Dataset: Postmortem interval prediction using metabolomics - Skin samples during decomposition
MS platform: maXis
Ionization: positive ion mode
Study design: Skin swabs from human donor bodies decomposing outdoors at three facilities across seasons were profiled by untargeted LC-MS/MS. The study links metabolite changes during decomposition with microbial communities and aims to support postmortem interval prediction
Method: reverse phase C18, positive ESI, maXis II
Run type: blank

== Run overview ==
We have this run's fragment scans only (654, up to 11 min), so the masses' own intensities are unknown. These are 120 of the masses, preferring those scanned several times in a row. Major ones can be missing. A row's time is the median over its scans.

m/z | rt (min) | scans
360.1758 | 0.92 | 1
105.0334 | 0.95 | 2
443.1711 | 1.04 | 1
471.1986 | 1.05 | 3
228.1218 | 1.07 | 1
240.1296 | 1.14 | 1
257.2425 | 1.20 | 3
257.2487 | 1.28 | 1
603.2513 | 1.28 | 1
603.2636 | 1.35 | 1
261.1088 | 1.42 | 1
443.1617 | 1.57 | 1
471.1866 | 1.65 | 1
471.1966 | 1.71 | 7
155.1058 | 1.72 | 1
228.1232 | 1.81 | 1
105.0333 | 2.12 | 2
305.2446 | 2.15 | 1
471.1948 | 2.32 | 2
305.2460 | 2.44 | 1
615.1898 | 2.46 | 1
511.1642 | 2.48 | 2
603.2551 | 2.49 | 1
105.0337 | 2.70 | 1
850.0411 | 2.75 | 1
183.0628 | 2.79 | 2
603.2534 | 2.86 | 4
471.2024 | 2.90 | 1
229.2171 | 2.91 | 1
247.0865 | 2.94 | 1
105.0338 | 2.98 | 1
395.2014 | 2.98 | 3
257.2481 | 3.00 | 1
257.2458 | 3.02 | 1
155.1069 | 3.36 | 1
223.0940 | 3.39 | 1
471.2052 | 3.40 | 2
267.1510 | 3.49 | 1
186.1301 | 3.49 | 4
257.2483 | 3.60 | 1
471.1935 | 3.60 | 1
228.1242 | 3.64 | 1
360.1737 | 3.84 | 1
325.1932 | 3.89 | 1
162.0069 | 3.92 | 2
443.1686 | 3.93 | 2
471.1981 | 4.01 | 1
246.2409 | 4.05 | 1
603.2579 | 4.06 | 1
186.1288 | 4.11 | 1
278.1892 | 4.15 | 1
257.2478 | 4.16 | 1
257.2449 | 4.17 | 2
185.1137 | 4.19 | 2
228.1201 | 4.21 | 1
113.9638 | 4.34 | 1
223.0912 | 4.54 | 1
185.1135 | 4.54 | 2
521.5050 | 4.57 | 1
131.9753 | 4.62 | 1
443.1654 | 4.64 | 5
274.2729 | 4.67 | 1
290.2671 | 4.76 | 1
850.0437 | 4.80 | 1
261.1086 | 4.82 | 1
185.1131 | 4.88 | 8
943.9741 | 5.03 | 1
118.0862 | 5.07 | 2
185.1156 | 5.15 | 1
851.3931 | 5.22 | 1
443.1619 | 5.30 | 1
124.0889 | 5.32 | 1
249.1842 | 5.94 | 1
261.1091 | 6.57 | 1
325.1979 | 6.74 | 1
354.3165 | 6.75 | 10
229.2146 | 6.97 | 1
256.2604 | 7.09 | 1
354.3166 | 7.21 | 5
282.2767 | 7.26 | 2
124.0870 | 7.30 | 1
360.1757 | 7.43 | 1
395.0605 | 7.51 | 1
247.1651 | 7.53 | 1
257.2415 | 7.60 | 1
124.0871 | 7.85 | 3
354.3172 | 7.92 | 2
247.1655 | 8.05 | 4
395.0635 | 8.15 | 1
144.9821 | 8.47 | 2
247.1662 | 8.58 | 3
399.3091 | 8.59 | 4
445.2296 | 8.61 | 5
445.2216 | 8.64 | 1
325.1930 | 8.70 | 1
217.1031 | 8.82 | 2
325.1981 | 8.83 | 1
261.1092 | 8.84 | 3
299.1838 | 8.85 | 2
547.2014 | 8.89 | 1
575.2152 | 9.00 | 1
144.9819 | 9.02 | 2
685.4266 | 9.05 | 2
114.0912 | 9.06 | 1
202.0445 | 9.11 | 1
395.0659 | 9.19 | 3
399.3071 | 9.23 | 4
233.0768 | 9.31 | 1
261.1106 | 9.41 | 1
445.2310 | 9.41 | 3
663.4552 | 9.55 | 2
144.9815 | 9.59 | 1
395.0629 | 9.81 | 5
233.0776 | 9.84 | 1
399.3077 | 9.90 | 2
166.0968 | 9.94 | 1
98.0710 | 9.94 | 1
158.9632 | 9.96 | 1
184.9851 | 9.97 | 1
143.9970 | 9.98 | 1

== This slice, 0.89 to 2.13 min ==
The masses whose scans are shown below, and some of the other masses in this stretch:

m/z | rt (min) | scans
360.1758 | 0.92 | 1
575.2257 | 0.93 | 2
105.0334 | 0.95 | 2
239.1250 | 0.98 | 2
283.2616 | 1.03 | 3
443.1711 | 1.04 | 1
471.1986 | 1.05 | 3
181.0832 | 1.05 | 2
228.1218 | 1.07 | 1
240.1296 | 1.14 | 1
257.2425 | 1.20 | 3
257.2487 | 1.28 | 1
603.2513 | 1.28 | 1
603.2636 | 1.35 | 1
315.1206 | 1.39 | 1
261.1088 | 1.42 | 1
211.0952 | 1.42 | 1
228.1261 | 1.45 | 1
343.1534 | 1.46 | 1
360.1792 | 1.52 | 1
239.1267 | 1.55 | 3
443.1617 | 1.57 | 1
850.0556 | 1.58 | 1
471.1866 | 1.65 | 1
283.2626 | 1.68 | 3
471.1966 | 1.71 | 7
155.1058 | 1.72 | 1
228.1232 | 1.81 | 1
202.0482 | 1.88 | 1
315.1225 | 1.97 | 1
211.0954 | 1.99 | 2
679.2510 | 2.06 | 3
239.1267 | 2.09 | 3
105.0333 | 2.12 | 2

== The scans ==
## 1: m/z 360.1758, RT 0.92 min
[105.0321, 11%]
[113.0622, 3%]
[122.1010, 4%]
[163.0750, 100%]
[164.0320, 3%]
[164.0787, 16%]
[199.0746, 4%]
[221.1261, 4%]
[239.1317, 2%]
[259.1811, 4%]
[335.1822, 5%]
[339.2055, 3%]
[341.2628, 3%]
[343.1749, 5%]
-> Tentatively Di(propylene glycol) dibenzoate, CC(COCC(C)OC(=O)c1ccccc1)OC(=O)c1ccccc1 (C20H22O5, [M+NH4]+). (p = 0.61).
Structure candidates for C20H22O5 [M+NH4]+, most likely first:
  Di(propylene glycol) dibenzoate, CC(COCC(C)OC(=O)c1ccccc1)OC(=O)c1ccccc1 (0.61)
  2-(2-benzoyloxypropoxy)propyl benzoate, CC(COC(=O)c1ccccc1)OCC(C)OC(=O)c1ccccc1 (0.14)
  2-(1-benzoyloxypropan-2-yloxy)propyl benzoate, CC(COC(=O)c1ccccc1)OC(C)COC(=O)c1ccccc1 (0.06)
  3-(3-benzoyloxypropoxy)propyl benzoate, O=C(OCCCOCCCOC(=O)c1ccccc1)c1ccccc1 (0.04)
  other (0.15)
Peaks:
  105.0321 C7H5O+
  163.0750 C10H11O2+ loss of C10H15NO3

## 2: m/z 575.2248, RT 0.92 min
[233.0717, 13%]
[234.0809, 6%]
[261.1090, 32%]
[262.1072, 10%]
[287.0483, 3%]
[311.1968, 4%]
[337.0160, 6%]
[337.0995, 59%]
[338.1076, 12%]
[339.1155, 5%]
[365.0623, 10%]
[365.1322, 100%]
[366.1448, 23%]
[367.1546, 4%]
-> Ion C31H36NaO9+, likely [M+Na]+ of C31H36O9; structure open. (p = 0.76).
Peaks:
  261.1090 C13H18NaO4+
  311.1968 C19H28NaO2+
  365.1322 C20H22NaO5+

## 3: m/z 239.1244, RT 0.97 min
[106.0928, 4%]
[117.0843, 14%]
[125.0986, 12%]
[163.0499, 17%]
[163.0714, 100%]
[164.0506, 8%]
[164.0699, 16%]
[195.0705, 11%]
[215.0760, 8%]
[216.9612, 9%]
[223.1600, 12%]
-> Ion formula probably C13H19O4+. A better scan would help confirm this. Some main peaks are unassigned, so the spectrum may be mixed.

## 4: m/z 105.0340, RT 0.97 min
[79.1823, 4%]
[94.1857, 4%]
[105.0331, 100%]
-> Ion formula probably C7H5O+. Possibly formed in the source.

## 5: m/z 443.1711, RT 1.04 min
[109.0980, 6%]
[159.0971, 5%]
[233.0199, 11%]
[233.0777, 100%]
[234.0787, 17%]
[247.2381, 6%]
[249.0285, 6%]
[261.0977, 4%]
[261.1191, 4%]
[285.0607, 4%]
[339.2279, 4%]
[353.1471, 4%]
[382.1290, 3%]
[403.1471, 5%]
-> Ion formula probably C22H28NaO8+. A better scan would help confirm this. (p = 0.82).
Peaks:
  233.0777 C11H14NaO4+

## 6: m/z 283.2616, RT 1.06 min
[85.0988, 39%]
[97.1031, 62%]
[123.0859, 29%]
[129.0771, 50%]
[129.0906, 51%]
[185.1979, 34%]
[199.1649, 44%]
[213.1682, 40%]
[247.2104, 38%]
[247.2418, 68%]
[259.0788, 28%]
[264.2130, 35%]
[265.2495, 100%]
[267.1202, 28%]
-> Ion formula probably C18H35O2+. Some main peaks are unassigned, so the spectrum may be mixed.

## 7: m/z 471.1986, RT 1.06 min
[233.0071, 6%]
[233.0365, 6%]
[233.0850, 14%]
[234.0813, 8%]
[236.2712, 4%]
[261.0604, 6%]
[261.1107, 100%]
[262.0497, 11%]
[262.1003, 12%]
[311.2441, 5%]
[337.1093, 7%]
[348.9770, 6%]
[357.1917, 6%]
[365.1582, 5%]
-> Ion C24H32NaO8+, likely [M+Na]+ of C24H32O8; structure open. A better scan would help confirm this. (p = 0.76)

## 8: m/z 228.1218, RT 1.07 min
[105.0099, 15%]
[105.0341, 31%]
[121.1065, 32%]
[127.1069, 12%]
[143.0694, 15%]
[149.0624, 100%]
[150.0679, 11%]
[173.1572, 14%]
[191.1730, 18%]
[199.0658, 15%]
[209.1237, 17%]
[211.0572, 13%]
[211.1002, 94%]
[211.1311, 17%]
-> Ion formula C11H18NO4+; adduct and structure open. A better scan would help confirm this. Some main peaks are unassigned, so the spectrum may be mixed.

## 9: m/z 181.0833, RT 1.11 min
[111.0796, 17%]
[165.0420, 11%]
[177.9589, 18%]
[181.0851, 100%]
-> Ion formula probably C10H13O3+. A better scan would help confirm this.

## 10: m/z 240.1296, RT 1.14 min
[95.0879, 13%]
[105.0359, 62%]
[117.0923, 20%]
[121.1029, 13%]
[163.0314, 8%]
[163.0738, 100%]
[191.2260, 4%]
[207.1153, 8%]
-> Ion C13H19O4+, likely [M+H]+ of C13H18O4; structure open. What was isolated is the M+1 isotope of that ion. (p = 0.74)

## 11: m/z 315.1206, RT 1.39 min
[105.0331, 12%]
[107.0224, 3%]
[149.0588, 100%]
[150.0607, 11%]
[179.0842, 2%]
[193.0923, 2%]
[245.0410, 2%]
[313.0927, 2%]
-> Tentatively Diethylene glycol dibenzoate, O=C(OCCOCCOC(=O)c1ccccc1)c1ccccc1 (C18H18O5, [M+H]+). A better scan would help confirm this. (p = 0.63).
Structure candidates for C18H18O5 [M+H]+, most likely first:
  Diethylene glycol dibenzoate, O=C(OCCOCCOC(=O)c1ccccc1)c1ccccc1 (0.63)
  other (0.37)
Peaks:
  105.0331 C7H5O+
  149.0588 C9H9O2+ loss of C9H10O3

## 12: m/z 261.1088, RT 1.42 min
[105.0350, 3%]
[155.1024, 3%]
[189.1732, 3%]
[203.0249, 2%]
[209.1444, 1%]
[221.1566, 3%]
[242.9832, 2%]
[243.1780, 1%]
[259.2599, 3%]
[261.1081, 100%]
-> Ion formula C13H18NaO4+; adduct and structure open. This ion alone may not settle the call.

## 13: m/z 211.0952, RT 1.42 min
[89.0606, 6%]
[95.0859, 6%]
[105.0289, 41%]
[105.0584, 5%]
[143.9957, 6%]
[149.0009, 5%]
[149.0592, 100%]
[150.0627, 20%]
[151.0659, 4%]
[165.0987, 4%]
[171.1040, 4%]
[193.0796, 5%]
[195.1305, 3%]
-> Likely 2-(2-Hydroxyethoxy)ethyl benzoate, O=C(OCCOCCO)c1ccccc1 (C11H14O4, [M+H]+). A better scan would help confirm this. (p = 0.76).
Structure candidates for C11H14O4 [M+H]+, most likely first:
  2-(2-Hydroxyethoxy)ethyl benzoate, O=C(OCCOCCO)c1ccccc1 (0.76)
  other (0.24)
Peaks:
  89.0606 C4H9O2+ loss of C7H6O2
  95.0859 C7H11+ loss of C4H4O4
  149.0592 C9H9O2+ loss of C2H6O2

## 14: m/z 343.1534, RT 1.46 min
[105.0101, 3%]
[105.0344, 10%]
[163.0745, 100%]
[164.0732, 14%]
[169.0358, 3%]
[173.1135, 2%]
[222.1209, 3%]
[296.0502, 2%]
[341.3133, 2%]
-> Tentatively Di(propylene glycol) dibenzoate, CC(COCC(C)OC(=O)c1ccccc1)OC(=O)c1ccccc1 (C20H22O5, [M+H]+). A better scan would help confirm this. (p = 0.50).
Structure candidates for C20H22O5 [M+H]+, most likely first:
  Di(propylene glycol) dibenzoate, CC(COCC(C)OC(=O)c1ccccc1)OC(=O)c1ccccc1 (0.50)
  2-(2-benzoyloxypropoxy)propyl benzoate, CC(COC(=O)c1ccccc1)OCC(C)OC(=O)c1ccccc1 (0.06)
  3-(3-benzoyloxypropoxy)propyl benzoate, O=C(OCCCOCCCOC(=O)c1ccccc1)c1ccccc1 (0.05)
  other (0.39)
Peaks:
  105.0344 C7H5O+
  163.0745 C10H11O2+ loss of C10H12O3

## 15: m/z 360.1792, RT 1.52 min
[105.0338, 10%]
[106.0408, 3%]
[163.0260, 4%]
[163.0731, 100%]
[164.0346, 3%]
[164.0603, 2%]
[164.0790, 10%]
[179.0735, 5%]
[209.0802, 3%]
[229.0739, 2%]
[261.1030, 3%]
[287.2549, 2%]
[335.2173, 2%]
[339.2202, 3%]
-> Ion formula C20H26NO5+; adduct and structure open. A better scan would help confirm this. Some main peaks are unassigned, so the spectrum may be mixed.

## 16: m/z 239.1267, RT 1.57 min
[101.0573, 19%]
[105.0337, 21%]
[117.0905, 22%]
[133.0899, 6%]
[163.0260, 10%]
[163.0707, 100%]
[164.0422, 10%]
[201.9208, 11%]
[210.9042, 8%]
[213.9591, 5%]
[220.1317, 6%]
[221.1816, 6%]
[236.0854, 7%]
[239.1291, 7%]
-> Ion formula C13H19O4+; adduct and structure open. A better scan would help confirm this. Some main peaks are unassigned, so the spectrum may be mixed.

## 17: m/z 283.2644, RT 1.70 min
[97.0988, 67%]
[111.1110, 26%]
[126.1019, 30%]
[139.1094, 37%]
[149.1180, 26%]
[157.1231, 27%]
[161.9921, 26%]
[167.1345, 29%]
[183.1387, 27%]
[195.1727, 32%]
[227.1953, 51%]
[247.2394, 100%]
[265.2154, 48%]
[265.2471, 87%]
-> Ion formula probably C18H35O2+. A better scan would help confirm this. Some main peaks are unassigned, so the spectrum may be mixed.

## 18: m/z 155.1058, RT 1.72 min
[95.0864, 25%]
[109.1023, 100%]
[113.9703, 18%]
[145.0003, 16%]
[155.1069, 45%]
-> Ion C9H15O2+, likely [M+H]+ of C9H14O2; structure open. (p = 0.88).
Structure candidates for C9H14O2 [M+H]+, most likely first:
  1,3,4-trimethylcyclopent-3-ene-1-carboxylic acid, CC1=C(C)CC(C)(C(=O)O)C1 (0.08)
  Boschnialactone, CC1CCC2CC(=O)OCC12 (0.05)
  5-methyl-3a,4,5,6,7,7a-hexahydro-3H-1-benzofuran-2-one, CC1CCC2OC(=O)CC2C1 (0.04)
  other (0.83)
Peaks:
  95.0864 C7H11+ loss of C2H4O2
  109.1023 C8H13+ loss of CH2O2
  155.1069 precursor

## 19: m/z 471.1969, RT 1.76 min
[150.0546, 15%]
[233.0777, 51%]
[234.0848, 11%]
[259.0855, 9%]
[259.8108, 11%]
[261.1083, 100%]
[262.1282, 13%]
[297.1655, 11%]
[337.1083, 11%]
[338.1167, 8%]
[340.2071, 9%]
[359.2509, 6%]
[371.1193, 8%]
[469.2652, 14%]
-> Ion C24H32NaO8+, likely [M+Na]+ of C24H32O8; structure open. A better scan would help confirm this. (p = 0.77).
Peaks:
  233.0777 C11H14NaO4+
  261.1083 C13H18NaO4+
  337.1083 C18H18NaO5+ loss of C6H14O3

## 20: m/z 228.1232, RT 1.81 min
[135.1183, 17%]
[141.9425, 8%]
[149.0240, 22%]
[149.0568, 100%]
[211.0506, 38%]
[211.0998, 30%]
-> Ion formula C11H18NO4+; adduct and structure open. A better scan would help confirm this. Some main peaks are unassigned, so the spectrum may be mixed.

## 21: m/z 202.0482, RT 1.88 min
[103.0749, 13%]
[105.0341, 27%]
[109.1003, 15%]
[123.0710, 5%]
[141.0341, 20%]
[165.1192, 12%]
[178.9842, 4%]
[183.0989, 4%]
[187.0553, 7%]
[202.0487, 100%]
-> Ion formula C9H9NNaO3+; adduct and structure open. This ion alone may not settle the call.

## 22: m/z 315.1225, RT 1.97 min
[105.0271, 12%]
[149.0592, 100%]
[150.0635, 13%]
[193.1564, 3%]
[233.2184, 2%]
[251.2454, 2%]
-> [M+H]+ of C18H18O5; probably Diethylene glycol dibenzoate, O=C(OCCOCCOC(=O)c1ccccc1)c1ccccc1 or a near isomer. (p = 0.88).
Structure candidates for C18H18O5 [M+H]+, most likely first:
  Diethylene glycol dibenzoate, O=C(OCCOCCOC(=O)c1ccccc1)c1ccccc1 (0.44)
  other (0.56)
Peaks:
  149.0592 C9H9O2+ loss of C9H10O3

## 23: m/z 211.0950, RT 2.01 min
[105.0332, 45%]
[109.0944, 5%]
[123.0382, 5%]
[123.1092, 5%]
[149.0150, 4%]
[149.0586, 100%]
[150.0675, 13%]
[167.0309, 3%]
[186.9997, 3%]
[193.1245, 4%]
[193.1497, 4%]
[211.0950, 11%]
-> Likely 2-(2-Hydroxyethoxy)ethyl benzoate, O=C(OCCOCCO)c1ccccc1 (C11H14O4, [M+H]+). (p = 0.74).
Structure candidates for C11H14O4 [M+H]+, most likely first:
  2-(2-Hydroxyethoxy)ethyl benzoate, O=C(OCCOCCO)c1ccccc1 (0.74)
  other (0.26)
Peaks:
  105.0332 C7H5O+ benzoyl
  149.0586 C9H9O2+ loss of C2H6O2
  211.0950 precursor

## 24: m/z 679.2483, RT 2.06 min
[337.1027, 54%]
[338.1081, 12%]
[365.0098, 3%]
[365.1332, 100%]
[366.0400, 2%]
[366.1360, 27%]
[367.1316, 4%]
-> Ion formula probably C35H35N8O5S+. A better scan would help confirm this. (p = 0.62).
Structure candidates for C35H34N8O5S [M+H]+, most likely first:
  [C-]#[N+]C(=Cc1cc2c(s1)-c1ccc(N(C)CCOC(=O)NCc3ccc(COc4nc(N)nc5nc[nH]c45)cc3)cc1C2(C)C)C(=O)OC (0.21)
  COC(=O)C(C#N)=Cc1cc2c(s1)-c1ccc(N(C)CCOC(=O)NCc3ccc(COc4nc(N)nc5nc[nH]c45)cc3)cc1C2(C)C (0.06)
  other (0.73)

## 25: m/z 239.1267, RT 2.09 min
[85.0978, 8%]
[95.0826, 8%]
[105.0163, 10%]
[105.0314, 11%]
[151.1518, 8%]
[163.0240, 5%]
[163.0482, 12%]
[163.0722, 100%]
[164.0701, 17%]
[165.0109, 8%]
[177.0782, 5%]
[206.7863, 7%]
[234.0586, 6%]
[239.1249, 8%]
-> Ion formula C13H19O4+; adduct and structure open. A better scan would help confirm this. Some main peaks are unassigned, so the spectrum may be mixed.

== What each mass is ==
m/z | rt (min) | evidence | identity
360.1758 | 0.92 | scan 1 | tentatively Di(propylene glycol) dibenzoate, C20H22O5 [M+NH4]+, usually a lab contaminant
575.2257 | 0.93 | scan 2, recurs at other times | probably C31H36O9 [M+Na]+ (perhaps background, or a peak's tail)
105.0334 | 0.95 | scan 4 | tentatively C7H5O+
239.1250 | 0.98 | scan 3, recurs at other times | tentatively C13H19O4+ (the spectrum may be mixed) (perhaps background, or a peak's tail)
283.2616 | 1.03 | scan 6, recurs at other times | tentatively C18H35O2+ (the spectrum may be mixed) (perhaps background, or a peak's tail)
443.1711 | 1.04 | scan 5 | tentatively C22H28NaO8+
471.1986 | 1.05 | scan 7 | probably C24H32O8 [M+Na]+
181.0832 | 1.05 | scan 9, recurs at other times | tentatively C10H13O3+ (perhaps background, or a peak's tail)
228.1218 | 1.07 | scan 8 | probably C11H18NO4+ (the spectrum may be mixed)
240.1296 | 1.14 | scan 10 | perhaps an isotope peak of C13H19O4+
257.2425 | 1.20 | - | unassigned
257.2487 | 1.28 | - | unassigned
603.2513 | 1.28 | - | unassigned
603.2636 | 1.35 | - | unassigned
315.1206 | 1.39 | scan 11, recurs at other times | tentatively Diethylene glycol dibenzoate, C18H18O5 [M+H]+, usually a lab contaminant (perhaps background, or a peak's tail)
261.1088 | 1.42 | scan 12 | probably C13H18NaO4+
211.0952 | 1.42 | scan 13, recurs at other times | likely 2-(2-Hydroxyethoxy)ethyl benzoate, C11H14O4 [M+H]+, usually a lab contaminant (perhaps background, or a peak's tail)
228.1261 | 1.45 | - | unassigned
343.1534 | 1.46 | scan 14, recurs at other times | tentatively Di(propylene glycol) dibenzoate, C20H22O5 [M+H]+, usually a lab contaminant (perhaps background, or a peak's tail)
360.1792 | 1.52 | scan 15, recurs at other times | probably C20H26NO5+ (the spectrum may be mixed) (perhaps background, or a peak's tail)
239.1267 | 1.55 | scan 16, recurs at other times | probably C13H19O4+ (the spectrum may be mixed) (perhaps background, or a peak's tail)
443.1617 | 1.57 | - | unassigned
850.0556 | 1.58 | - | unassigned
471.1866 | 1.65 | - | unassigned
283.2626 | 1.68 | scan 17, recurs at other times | tentatively C18H35O2+ (the spectrum may be mixed) (perhaps background, or a peak's tail)
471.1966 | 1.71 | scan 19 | probably C24H32O8 [M+Na]+
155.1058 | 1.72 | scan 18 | probably C9H14O2 [M+H]+
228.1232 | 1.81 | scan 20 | probably C11H18NO4+ (the spectrum may be mixed)
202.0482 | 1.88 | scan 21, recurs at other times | probably C9H9NNaO3+ (perhaps background, or a peak's tail)
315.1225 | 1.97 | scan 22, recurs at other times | likely Diethylene glycol dibenzoate or an isomer, C18H18O5 [M+H]+, usually a lab contaminant (perhaps background, or a peak's tail)
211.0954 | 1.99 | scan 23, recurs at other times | likely 2-(2-Hydroxyethoxy)ethyl benzoate, C11H14O4 [M+H]+, usually a lab contaminant (perhaps background, or a peak's tail)
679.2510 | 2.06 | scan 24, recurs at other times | tentatively C35H35N8O5S+ (perhaps background, or a peak's tail)
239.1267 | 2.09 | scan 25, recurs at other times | probably C13H19O4+ (the spectrum may be mixed) (perhaps background, or a peak's tail)
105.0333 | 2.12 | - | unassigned